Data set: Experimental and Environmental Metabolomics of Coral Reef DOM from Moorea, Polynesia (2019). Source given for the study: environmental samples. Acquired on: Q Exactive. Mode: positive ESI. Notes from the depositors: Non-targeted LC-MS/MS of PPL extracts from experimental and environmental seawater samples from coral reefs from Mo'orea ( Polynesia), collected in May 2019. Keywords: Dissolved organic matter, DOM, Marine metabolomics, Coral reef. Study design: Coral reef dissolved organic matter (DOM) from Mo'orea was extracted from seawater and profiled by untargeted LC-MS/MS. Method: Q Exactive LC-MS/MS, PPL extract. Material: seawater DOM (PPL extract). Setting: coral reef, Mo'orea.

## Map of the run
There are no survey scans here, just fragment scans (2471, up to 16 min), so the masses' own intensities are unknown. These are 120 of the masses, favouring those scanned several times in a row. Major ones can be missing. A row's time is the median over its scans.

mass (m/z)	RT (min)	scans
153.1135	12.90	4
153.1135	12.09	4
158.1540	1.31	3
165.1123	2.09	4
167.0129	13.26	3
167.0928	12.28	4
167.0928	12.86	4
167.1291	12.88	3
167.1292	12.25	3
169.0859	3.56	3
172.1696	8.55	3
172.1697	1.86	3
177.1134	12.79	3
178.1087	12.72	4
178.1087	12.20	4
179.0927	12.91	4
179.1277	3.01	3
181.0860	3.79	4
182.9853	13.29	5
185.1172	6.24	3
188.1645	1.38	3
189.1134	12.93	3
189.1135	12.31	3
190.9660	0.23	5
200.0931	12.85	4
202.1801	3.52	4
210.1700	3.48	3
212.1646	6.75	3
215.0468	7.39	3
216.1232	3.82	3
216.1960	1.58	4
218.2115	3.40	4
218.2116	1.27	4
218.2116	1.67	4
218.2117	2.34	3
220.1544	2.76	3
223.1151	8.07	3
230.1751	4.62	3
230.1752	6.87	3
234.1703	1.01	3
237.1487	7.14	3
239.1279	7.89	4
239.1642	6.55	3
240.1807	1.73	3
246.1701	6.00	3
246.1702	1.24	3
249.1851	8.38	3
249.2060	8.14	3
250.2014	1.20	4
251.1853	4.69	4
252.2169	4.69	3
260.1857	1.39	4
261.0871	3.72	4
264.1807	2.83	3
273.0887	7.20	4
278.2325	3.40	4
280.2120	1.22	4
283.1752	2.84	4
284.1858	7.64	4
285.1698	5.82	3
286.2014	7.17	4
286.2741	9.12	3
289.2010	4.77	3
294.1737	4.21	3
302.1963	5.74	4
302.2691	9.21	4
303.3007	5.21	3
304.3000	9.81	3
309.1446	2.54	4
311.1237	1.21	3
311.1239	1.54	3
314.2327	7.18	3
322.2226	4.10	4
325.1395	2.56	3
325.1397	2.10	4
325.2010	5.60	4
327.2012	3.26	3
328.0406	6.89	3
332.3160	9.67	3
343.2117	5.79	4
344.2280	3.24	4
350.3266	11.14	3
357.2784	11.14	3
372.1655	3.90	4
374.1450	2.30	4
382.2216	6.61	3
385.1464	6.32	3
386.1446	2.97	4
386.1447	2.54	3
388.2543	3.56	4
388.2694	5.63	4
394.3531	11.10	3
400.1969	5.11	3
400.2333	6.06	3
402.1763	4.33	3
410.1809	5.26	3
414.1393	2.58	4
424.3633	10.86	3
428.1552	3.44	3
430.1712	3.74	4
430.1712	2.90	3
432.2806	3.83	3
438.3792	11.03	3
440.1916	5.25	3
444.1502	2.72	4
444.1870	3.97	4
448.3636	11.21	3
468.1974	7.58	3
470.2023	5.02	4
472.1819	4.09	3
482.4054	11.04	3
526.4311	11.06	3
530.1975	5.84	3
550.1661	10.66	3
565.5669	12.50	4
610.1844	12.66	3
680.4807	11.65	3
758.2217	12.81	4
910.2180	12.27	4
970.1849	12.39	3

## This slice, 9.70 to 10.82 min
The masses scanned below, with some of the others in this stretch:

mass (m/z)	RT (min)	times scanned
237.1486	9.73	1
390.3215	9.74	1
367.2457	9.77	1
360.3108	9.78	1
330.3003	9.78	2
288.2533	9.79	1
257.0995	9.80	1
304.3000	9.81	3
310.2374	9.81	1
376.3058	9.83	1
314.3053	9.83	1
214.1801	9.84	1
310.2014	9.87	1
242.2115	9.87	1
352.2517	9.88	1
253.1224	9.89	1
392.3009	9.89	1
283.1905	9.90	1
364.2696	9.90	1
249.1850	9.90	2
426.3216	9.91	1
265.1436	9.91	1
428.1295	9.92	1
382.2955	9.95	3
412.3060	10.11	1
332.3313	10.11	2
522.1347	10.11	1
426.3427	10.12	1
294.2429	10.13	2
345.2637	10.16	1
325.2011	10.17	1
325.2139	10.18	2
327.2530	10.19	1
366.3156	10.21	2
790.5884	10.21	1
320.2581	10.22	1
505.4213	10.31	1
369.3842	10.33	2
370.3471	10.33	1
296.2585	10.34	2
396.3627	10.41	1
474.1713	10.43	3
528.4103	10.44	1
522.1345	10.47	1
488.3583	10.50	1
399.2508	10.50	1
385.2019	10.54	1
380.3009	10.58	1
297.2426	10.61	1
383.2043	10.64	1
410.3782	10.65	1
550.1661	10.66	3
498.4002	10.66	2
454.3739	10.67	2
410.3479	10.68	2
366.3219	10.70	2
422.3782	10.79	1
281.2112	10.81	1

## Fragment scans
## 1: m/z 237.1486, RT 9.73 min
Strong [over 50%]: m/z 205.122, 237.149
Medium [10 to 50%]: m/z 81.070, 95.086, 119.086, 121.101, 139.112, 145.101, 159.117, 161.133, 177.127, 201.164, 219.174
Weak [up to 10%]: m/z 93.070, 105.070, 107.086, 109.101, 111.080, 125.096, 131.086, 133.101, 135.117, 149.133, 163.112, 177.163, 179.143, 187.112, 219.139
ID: Likely formula C14H20O3 ([M+H]+, ion C14H21O3+).
Peak assignments:
  81.070: C6H9+ (C8H12O3 lost)
  93.070: C7H9+ (C7H12O3 lost)
  95.086: C7H11+ (C7H10O3 lost)
  105.070: C8H9+ (C6H12O3 lost)
  107.086: C8H11+ (C6H10O3 lost)
  109.101: C8H13+ (C6H8O3 lost)
  119.086: C9H11+ (C5H10O3 lost)
  121.101: C9H13+ (C5H8O3 lost)
  125.096: C8H13O+ (C6H8O2 lost)
  131.086: C10H11+ (C4H10O3 lost)
  133.101: C10H13+ (C4H8O3 lost)
  135.117: C10H15+ (C4H6O3 lost)
  139.112: C9H15O+ (C5H6O2 lost)
  145.101: C11H13+ (C3H8O3 lost)
  149.133: C11H17+ (C3H4O3 lost)
  159.117: C12H15+ (C2H6O3 lost)
  161.133: C12H17+ (C2H4O3 lost)
  163.112: C11H15O+ (C3H6O2 lost)
  177.127: C12H17O+ (C2H4O2 lost)
  179.143: C12H19O+ (C2H2O2 lost)
  187.112: C13H15O+
  205.122: C13H17O2+ (CH4O lost)
  237.149: precursor

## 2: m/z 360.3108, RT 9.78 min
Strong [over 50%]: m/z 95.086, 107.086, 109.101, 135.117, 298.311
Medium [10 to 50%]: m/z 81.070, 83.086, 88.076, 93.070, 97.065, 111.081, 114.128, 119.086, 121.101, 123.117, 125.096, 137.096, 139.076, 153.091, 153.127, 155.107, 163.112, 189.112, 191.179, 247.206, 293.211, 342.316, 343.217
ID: The ion is C20H42NO4+.
Peak assignments:
  81.070: C6H9+
  83.086: C6H11+
  93.070: C7H9+
  95.086: C7H11+
  97.065: C6H9O+
  107.086: C8H11+
  109.101: C8H13+
  111.081: C7H11O+
  119.086: C9H11+
  121.101: C9H13+
  123.117: C9H15+
  125.096: C8H13O+
  135.117: C10H15+
  137.096: C9H13O+
  139.076: C8H11O2+
  153.091: C9H13O2+
  153.127: C10H17O+
  155.107: C9H15O2+
  163.112: C11H15O+
  189.112: C9H17O4+ (C11H25N lost)
  191.179: C14H23+
  247.206: C17H27O+
  298.311: C19H40NO+ (CH2O3 lost)

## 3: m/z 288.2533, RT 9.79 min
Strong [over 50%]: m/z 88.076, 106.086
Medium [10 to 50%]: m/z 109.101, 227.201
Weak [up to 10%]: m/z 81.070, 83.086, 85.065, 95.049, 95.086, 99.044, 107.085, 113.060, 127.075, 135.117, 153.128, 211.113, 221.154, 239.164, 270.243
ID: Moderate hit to Lauryl diethanolamide, CCCCCCCCCCCC(=O)N(CCO)CCO; C16H33NO3 as [M+H]+. The formula is firmer than the structure. The spectrum does not place double bonds or branches.
Peak assignments:
  81.070: C6H9+
  83.086: C6H11+
  88.076: C4H10NO+
  95.086: C7H11+
  106.086: C4H12NO2+ (C12H22O lost)
  109.101: C8H13+
  227.201: C14H27O2+ (C2H7NO lost)
  270.243: C16H32NO2+ (H2O lost)

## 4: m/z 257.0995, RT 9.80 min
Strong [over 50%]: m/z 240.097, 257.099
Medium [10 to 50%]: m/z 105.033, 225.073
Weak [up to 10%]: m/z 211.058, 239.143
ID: Likely formula C16H16OS ([M+H]+, ion C16H17OS+).
Chance of each structure for C16H16OS [M+H]+:
  3-ethyl-8-methyl-6H-benzo[c]thiochromene 5-oxide, CCc1ccc2c(c1)S(=O)Cc1cc(C)ccc1-2 (4%)
  2,9,9-trimethylthioxanthene 10-oxide, Cc1ccc2c(c1)C(C)(C)c1ccccc1S2=O (3%)
  CCc1ccc2c(c1)S(=O)c1cc(CC)ccc1-2 (in silico) (3%)
  other (90%)
Peak assignments:
  105.033: C7H5O+ (C9H12S lost)
  211.058: C14H11S+ (C2H6O lost)
  225.073: C15H13S+ (CH4O lost)
  240.097: C16H16S+•
  257.099: precursor

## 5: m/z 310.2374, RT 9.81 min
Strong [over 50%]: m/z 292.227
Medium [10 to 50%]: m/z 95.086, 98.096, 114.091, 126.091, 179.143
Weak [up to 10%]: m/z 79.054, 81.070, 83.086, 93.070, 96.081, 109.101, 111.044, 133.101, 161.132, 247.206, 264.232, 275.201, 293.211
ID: The ion is C18H32NO3+.
Peak assignments:
  81.070: C6H9+
  95.086: C7H11+
  96.081: C6H10N+
  98.096: C6H12N+
  109.101: C8H13+
  114.091: C6H12NO+ (C12H20O2 lost)
  126.091: C7H12NO+ (C11H20O2 lost)
  179.143: C12H19O+ (C6H13NO2 lost)
  264.232: C17H30NO+ (CH2O2 lost)
  275.201: C18H27O2+ (H2O + NH3 lost)
  292.227: C18H30NO2+ (H2O lost)

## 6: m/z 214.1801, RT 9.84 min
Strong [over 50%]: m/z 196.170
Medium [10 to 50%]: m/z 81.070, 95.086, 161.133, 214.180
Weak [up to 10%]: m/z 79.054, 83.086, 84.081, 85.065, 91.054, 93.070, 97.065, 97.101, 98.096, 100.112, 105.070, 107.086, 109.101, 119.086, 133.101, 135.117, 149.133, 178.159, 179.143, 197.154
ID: Likely formula C12H23NO2 ([M+H]+, ion C12H24NO2+).
Chance of each structure for C12H23NO2 [M+H]+:
  12-aminododec-5-enoic acid, NCCCCCCC=CCCCC(=O)O (10%)
  other (90%)
Peak assignments:
  81.070: C6H9+ (C6H15NO2 lost)
  83.086: C6H11+ (C6H13NO2 lost)
  95.086: C7H11+ (C5H13NO2 lost)
  109.101: C8H13+ (C4H11NO2 lost)
  119.086: C9H11+
  133.101: C10H13+
  149.133: C11H17+
  161.133: C12H17+ (2 H2O + NH3 lost)
  178.159: C12H20N+ (2 H2O lost)
  179.143: C12H19O+ (H2O + NH3 lost)
  196.170: C12H22NO+ (H2O lost)
  214.180: precursor

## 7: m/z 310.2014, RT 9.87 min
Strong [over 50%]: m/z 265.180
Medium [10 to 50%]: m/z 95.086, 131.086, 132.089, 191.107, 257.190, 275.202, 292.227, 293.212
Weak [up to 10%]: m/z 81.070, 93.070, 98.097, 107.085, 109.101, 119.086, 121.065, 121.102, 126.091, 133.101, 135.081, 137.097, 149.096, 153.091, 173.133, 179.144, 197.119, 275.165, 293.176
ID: The ion is C17H28NO4+.
Peak assignments:
  81.070: C6H9+
  93.070: C7H9+
  95.086: C7H11+
  107.085: C8H11+
  109.101: C8H13+
  119.086: C9H11+ (C8H17NO4 lost)
  121.065: C8H9O+ (C9H19NO3 lost)
  121.102: C9H13+ (C8H15NO4 lost)
  131.086: C10H11+ (C7H17NO4 lost)
  133.101: C10H13+ (C7H15NO4 lost)
  135.081: C9H11O+ (C8H17NO3 lost)
  137.097: C9H13O+ (C8H15NO3 lost)
  149.096: C10H13O+ (C7H15NO3 lost)
  153.091: C9H13O2+ (C8H15NO2 lost)
  173.133: C13H17+ (C4H11NO4 lost)
  179.144: C12H19O+ (C5H9NO3 lost)
  191.107: C12H15O2+ (C5H13NO2 lost)
  265.180: C16H25O3+ (CH3NO lost)

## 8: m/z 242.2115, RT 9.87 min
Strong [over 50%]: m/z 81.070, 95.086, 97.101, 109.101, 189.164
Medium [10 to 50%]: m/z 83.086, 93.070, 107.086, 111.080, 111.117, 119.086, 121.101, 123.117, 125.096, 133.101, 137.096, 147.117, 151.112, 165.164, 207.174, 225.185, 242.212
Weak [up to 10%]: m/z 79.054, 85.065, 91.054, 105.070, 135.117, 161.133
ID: The ion is C14H28NO2+.
Peak assignments:
  79.054: C6H7+
  81.070: C6H9+ (C8H19NO2 lost)
  83.086: C6H11+ (C8H17NO2 lost)
  85.065: C5H9O+ (C9H19NO lost)
  91.054: C7H7+
  93.070: C7H9+
  95.086: C7H11+ (C7H17NO2 lost)
  97.101: C7H13+ (C7H15NO2 lost)
  105.070: C8H9+
  107.086: C8H11+
  109.101: C8H13+ (C6H15NO2 lost)
  111.080: C7H11O+ (C7H17NO lost)
  111.117: C8H15+ (C6H13NO2 lost)
  119.086: C9H11+
  121.101: C9H13+
  123.117: C9H15+ (C5H13NO2 lost)
  125.096: C8H13O+ (C6H15NO lost)
  133.101: C10H13+
  147.117: C11H15+
  161.133: C12H17+
  165.164: C12H21+ (C2H7NO2 lost)
  189.164: C14H21+ (2 H2O + NH3 lost)
  207.174: C14H23O+ (H2O + NH3 lost)
  225.185: C14H25O2+ (NH3 lost)
  242.212: precursor

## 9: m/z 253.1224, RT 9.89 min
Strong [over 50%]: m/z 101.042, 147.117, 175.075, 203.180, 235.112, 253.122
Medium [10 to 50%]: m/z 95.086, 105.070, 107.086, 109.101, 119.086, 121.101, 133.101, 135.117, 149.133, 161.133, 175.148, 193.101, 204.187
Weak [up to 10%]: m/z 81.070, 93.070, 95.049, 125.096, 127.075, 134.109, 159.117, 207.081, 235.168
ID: Likely formula C17H16O2 ([M+H]+, ion C17H17O2+).
Peak assignments:
  81.070: C6H9+ (C11H8O2 lost)
  93.070: C7H9+ (C10H8O2 lost)
  95.049: C6H7O+ (C11H10O lost)
  95.086: C7H11+ (C10H6O2 lost)
  105.070: C8H9+ (C9H8O2 lost)
  107.086: C8H11+ (C9H6O2 lost)
  119.086: C9H11+ (C8H6O2 lost)
  121.101: C9H13+ (C8H4O2 lost)
  127.075: C7H11O2+ (C10H6 lost)
  133.101: C10H13+ (C7H4O2 lost)
  175.075: C11H11O2+ (C6H6 lost)
  193.101: C15H13+ (C2H4O2 lost)
  207.081: C15H11O+ (C2H6O lost)
  235.112: C17H15O+ (H2O lost)
  253.122: precursor

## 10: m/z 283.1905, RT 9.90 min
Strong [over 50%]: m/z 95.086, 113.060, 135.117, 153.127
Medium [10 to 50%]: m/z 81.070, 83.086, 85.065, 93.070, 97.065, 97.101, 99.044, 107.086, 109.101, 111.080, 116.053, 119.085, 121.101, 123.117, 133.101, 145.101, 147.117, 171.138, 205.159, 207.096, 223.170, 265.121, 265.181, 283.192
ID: The ion is C16H27O4+.
Peak assignments:
  81.070: C6H9+
  83.086: C6H11+
  85.065: C5H9O+ (C11H18O3 lost)
  93.070: C7H9+ (C9H18O4 lost)
  95.086: C7H11+ (C9H16O4 lost)
  97.065: C6H9O+ (C10H18O3 lost)
  97.101: C7H13+ (C9H14O4 lost)
  99.044: C5H7O2+ (C11H20O2 lost)
  107.086: C8H11+ (C8H16O4 lost)
  109.101: C8H13+ (C8H14O4 lost)
  111.080: C7H11O+ (C9H16O3 lost)
  113.060: C6H9O2+ (C10H18O2 lost)
  119.085: C9H11+ (C7H16O4 lost)
  121.101: C9H13+ (C7H14O4 lost)
  123.117: C9H15+ (C7H12O4 lost)
  133.101: C10H13+ (C6H14O4 lost)
  135.117: C10H15+ (C6H12O4 lost)
  145.101: C11H13+
  147.117: C11H15+ (C5H12O4 lost)
  153.127: C10H17O+ (C6H10O3 lost)
  171.138: C10H19O2+ (C6H8O2 lost)
  205.159: C14H21O+ (C2H6O3 lost)
  223.170: C14H23O2+ (C2H4O2 lost)
  283.192: precursor

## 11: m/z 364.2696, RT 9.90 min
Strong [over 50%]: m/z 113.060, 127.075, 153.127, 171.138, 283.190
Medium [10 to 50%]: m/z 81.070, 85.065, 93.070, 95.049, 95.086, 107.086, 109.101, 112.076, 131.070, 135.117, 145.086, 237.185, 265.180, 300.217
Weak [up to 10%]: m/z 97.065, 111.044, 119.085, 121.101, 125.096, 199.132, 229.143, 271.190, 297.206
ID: Likely formula C18H34O6 ([M+NH4]+, ion C18H38NO6+).
Peak assignments:
  81.070: C6H9+
  85.065: C5H9O+
  93.070: C7H9+
  95.049: C6H7O+
  95.086: C7H11+
  97.065: C6H9O+
  107.086: C8H11+
  109.101: C8H13+
  111.044: C6H7O2+
  113.060: C6H9O2+
  119.085: C9H11+
  121.101: C9H13+
  125.096: C8H13O+
  127.075: C7H11O2+
  131.070: C6H11O3+
  135.117: C10H15+
  145.086: C7H13O3+
  153.127: C10H17O+
  171.138: C10H19O2+ (C8H19NO4 lost)
  199.132: C11H19O3+
  237.185: C15H25O2+
  265.180: C16H25O3+
  271.190: C15H27O4+
  283.190: C16H27O4+
  297.206: C17H29O4+
  300.217: C16H30NO4+

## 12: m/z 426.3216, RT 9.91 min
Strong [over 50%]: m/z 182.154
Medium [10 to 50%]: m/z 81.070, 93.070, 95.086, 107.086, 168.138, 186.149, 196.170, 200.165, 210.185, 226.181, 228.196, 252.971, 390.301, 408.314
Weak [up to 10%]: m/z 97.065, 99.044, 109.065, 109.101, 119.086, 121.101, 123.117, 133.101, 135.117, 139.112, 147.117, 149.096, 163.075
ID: The ion is C24H44NO5+.
Peak assignments:
  81.070: C6H9+
  93.070: C7H9+
  95.086: C7H11+
  97.065: C6H9O+
  99.044: C5H7O2+
  107.086: C8H11+
  109.065: C7H9O+
  109.101: C8H13+
  119.086: C9H11+
  121.101: C9H13+
  123.117: C9H15+
  133.101: C10H13+
  135.117: C10H15+
  139.112: C9H15O+
  147.117: C11H15+
  149.096: C10H13O+
  163.075: C10H11O2+
  168.138: C10H18NO+
  182.154: C11H20NO+
  186.149: C10H20NO2+
  196.170: C12H22NO+
  200.165: C11H22NO2+
  210.185: C13H24NO+
  226.181: C13H24NO2+
  228.196: C13H26NO2+ (C11H18O3 lost)
  390.301: C24H40NO3+ (2 H2O lost)

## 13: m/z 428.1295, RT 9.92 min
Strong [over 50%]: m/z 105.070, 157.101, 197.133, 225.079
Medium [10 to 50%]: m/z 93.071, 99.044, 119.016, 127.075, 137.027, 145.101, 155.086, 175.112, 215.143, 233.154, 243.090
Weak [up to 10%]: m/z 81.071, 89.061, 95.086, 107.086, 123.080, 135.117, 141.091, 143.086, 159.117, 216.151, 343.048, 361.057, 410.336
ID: Formula only (level 4): C18H22FN3O6S, [M+H]+.
Peak assignments:
  93.071: C4H10FO+
  95.086: C7H11+
  99.044: C5H7O2+
  105.070: C8H9+
  107.086: C8H11+
  119.016: C4H7O2S+
  123.080: C8H11O+
  127.075: C7H11O2+
  135.117: C10H15+
  137.027: C4H9O3S+
  141.091: C8H13O2+
  143.086: C11H11+
  145.101: C11H13+
  155.086: C12H11+
  157.101: C12H13+
  159.117: C12H15+
  175.112: C12H15O+
  197.133: C15H17+
  215.143: C15H19O+
  216.151: C10H19FN3O+
  225.079: C8H17O5S+
  243.090: C8H19O6S+ (C10H4FN3 lost)

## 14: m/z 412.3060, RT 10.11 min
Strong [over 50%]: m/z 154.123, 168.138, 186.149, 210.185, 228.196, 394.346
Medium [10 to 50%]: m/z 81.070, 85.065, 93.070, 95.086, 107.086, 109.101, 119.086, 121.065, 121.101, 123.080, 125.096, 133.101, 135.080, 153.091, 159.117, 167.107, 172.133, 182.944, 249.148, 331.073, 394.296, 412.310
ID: Likely formula C23H41NO5 ([M+H]+, ion C23H42NO5+).
Peak assignments:
  81.070: C6H9+
  85.065: C5H9O+
  93.070: C7H9+
  95.086: C7H11+
  107.086: C8H11+
  109.101: C8H13+
  119.086: C9H11+
  121.065: C8H9O+
  121.101: C9H13+
  123.080: C8H11O+
  125.096: C8H13O+
  133.101: C10H13+
  135.080: C9H11O+
  153.091: C9H13O2+
  154.123: C9H16NO+
  159.117: C12H15+
  167.107: C10H15O2+
  168.138: C10H18NO+
  172.133: C9H18NO2+
  186.149: C10H20NO2+
  210.185: C13H24NO+
  228.196: C13H26NO2+ (C10H16O3 lost)
  394.296: C23H40NO4+ (H2O lost)
  412.310: precursor

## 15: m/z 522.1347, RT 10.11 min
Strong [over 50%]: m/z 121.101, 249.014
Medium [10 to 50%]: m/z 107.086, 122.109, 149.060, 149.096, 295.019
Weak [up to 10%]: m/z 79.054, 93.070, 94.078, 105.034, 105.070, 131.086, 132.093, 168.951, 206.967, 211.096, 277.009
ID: Low-mass fragments fit 149.096 C10H13O+, 121.101 C9H13+, 107.086 C8H11+, 105.070 C8H9+, 93.070 C7H9+. No formula scored well. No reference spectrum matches.

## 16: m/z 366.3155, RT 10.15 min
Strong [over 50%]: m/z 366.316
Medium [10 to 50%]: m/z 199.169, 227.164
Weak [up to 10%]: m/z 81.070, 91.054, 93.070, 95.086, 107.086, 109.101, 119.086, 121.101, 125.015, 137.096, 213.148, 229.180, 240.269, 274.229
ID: Tentative composition C26H40N+. This scan alone may not settle the call.

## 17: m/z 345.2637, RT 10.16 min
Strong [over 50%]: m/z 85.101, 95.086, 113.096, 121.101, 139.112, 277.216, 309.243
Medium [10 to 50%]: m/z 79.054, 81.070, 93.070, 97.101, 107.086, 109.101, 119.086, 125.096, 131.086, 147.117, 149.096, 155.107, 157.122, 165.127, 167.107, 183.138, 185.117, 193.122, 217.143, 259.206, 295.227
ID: A weak lead: FA 18:1;O3 methyl ester, C19H36O5, [M+H]+.
Peak assignments:
  79.054: C6H7+
  81.070: C6H9+
  85.101: C6H13+
  93.070: C7H9+
  95.086: C7H11+
  97.101: C7H13+
  107.086: C8H11+
  109.101: C8H13+
  113.096: C7H13O+
  119.086: C9H11+
  121.101: C9H13+
  125.096: C8H13O+
  131.086: C10H11+
  139.112: C9H15O+
  147.117: C11H15+
  149.096: C10H13O+
  155.107: C9H15O2+ (C10H22O3 lost)
  157.122: C9H17O2+ (C10H20O3 lost)
  165.127: C11H17O+
  167.107: C10H15O2+
  183.138: C11H19O2+ (C8H18O3 lost)
  185.117: C10H17O3+ (C9H20O2 lost)
  217.143: C11H21O4+ (C8H16O lost)
  259.206: C18H27O+
  277.216: C18H29O2+
  295.227: C18H31O3+
  309.243: C19H33O3+ (2 H2O lost)

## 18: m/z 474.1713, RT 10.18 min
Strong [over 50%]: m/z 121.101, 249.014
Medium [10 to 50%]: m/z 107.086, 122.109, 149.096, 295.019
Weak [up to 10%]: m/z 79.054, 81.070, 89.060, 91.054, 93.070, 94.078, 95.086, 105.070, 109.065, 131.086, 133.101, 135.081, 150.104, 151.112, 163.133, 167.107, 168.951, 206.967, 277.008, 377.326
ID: Low-mass fragments fit 149.096 C10H13O+, 121.101 C9H13+, 107.086 C8H11+, 105.070 C8H9+, 93.070 C7H9+. No formula scored well. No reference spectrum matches.

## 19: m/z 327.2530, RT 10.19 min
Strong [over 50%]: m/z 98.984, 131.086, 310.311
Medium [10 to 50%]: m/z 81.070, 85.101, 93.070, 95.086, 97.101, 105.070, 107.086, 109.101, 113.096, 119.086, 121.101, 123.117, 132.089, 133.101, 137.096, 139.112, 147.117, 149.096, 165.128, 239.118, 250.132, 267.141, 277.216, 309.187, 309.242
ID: Likely formula C19H34O4 ([M+H]+, ion C19H35O4+).
Peak assignments:
  81.070: C6H9+
  85.101: C6H13+
  93.070: C7H9+
  95.086: C7H11+
  97.101: C7H13+
  105.070: C8H9+
  107.086: C8H11+
  109.101: C8H13+
  113.096: C7H13O+
  119.086: C9H11+
  121.101: C9H13+
  123.117: C9H15+
  131.086: C10H11+
  133.101: C10H13+
  137.096: C9H13O+ (C10H22O3 lost)
  139.112: C9H15O+ (C10H20O3 lost)
  147.117: C11H15+
  149.096: C10H13O+
  165.128: C11H17O+ (C8H18O3 lost)
  277.216: C18H29O2+
  309.242: C19H33O3+ (H2O lost)

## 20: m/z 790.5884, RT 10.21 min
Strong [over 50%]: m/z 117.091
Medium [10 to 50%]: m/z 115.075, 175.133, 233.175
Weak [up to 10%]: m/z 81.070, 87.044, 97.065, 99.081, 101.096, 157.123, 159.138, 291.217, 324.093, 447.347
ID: Likely CC(O)COC(C)COC(C)COC(C)COC(C)COC(C)COC(C)COC(C)COC(C)COC(C)COC(C)COC(C)COC(C)CO (C39H80O14, [M+NH4]+).
Chance of each structure for C39H80O14 [M+NH4]+:
  CC(O)COC(C)COC(C)COC(C)COC(C)COC(C)COC(C)COC(C)COC(C)COC(C)COC(C)COC(C)COC(C)CO (76%)
  other (24%)
Peak assignments:
  97.065: C6H9O+
  99.081: C6H11O+
  101.096: C6H13O+
  115.075: C6H11O2+
  117.091: C6H13O2+
  175.133: C9H19O3+
  233.175: C12H25O4+

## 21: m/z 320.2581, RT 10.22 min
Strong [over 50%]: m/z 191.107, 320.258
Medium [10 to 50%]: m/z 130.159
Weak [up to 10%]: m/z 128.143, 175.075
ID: Tentative composition C20H34NO2+. This scan alone may not settle the call.
Peak assignments:
  128.143: C8H18N+ (C12H16O2 lost)
  130.159: C8H20N+ (C12H14O2 lost)
  175.075: C11H11O2+
  191.107: C12H15O2+ (C8H19N lost)
  320.258: precursor

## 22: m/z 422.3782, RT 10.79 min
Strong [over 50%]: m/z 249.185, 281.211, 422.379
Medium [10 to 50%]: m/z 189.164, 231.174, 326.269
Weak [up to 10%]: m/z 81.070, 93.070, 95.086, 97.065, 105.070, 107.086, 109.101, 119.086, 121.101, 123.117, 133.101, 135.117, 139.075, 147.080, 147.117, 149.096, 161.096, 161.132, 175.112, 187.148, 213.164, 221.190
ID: Low-mass fragments fit 161.132 C12H17+, 147.117 C11H15+, 135.117 C10H15+, 133.101 C10H13+, 121.101 C9H13+, 119.086 C9H11+, 109.101 C8H13+, 107.086 C8H11+, 105.070 C8H9+, 95.086 C7H11+, 93.070 C7H9+, 81.070 C6H9+. No formula scored well. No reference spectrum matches.

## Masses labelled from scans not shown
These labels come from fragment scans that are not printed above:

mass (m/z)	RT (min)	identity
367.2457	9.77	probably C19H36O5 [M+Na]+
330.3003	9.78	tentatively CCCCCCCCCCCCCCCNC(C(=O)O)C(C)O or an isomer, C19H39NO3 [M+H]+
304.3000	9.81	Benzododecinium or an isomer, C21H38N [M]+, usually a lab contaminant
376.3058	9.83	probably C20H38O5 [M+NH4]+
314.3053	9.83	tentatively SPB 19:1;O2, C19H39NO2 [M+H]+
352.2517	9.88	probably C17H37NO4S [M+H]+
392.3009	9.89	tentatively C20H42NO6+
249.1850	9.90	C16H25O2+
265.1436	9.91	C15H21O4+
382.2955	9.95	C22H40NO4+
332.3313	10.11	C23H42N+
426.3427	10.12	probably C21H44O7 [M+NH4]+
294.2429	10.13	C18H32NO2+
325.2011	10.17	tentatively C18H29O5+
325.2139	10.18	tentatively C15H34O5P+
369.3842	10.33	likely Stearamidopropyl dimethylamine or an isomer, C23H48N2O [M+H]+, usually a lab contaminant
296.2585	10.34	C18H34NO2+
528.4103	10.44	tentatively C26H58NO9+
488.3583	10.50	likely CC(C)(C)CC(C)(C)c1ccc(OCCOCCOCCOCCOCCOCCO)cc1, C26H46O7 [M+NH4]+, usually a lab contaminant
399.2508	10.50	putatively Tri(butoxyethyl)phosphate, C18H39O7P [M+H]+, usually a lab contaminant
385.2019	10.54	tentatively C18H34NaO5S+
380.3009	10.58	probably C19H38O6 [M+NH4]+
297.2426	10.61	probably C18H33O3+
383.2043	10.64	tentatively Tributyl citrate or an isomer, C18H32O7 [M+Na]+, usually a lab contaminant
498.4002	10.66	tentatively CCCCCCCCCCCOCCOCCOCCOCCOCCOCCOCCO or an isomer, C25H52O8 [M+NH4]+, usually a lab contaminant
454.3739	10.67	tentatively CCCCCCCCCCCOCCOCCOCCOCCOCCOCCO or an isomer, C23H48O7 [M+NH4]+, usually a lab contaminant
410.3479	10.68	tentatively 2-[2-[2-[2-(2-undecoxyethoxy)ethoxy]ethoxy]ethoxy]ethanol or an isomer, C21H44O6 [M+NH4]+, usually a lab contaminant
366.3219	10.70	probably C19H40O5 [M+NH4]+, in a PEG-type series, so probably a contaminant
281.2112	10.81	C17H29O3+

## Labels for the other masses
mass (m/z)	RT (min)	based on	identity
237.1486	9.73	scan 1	probably C14H20O3 [M+H]+
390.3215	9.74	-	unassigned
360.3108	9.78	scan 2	C20H42NO4+
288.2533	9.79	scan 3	tentatively Lauryl diethanolamide or an isomer, C16H33NO3 [M+H]+, usually a lab contaminant
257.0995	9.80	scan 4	probably C16H16OS [M+H]+
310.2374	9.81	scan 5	C18H32NO3+
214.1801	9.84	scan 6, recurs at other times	probably C12H23NO2 [M+H]+ (perhaps background, or a peak's tail)
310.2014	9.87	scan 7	C17H28NO4+
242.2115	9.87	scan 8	C14H28NO2+
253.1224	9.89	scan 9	probably C17H16O2 [M+H]+
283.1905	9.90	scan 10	C16H27O4+
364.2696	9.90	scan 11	probably C18H34O6 [M+NH4]+
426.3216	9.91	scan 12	C24H44NO5+
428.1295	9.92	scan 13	probably C18H22FN3O6S [M+H]+
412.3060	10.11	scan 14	probably C23H41NO5 [M+H]+
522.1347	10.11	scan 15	unassigned
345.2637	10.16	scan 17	tentatively FA 18:1;O3 methyl ester, C19H36O5 [M+H]+
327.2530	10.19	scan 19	probably C19H34O4 [M+H]+
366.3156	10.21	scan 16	tentatively C26H40N+
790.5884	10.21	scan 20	likely CC(O)COC(C)COC(C)COC(C)COC(C)COC(C)COC(C)COC(C)COC(C)COC(C)COC(C)COC(C)COC(C)CO, C39H80O14 [M+NH4]+, usually a lab contaminant
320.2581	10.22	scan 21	tentatively C20H34NO2+
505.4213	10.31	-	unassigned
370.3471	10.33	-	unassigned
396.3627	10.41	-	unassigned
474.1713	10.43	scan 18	unassigned
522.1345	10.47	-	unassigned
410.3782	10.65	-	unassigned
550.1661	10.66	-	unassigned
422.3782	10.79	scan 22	unassigned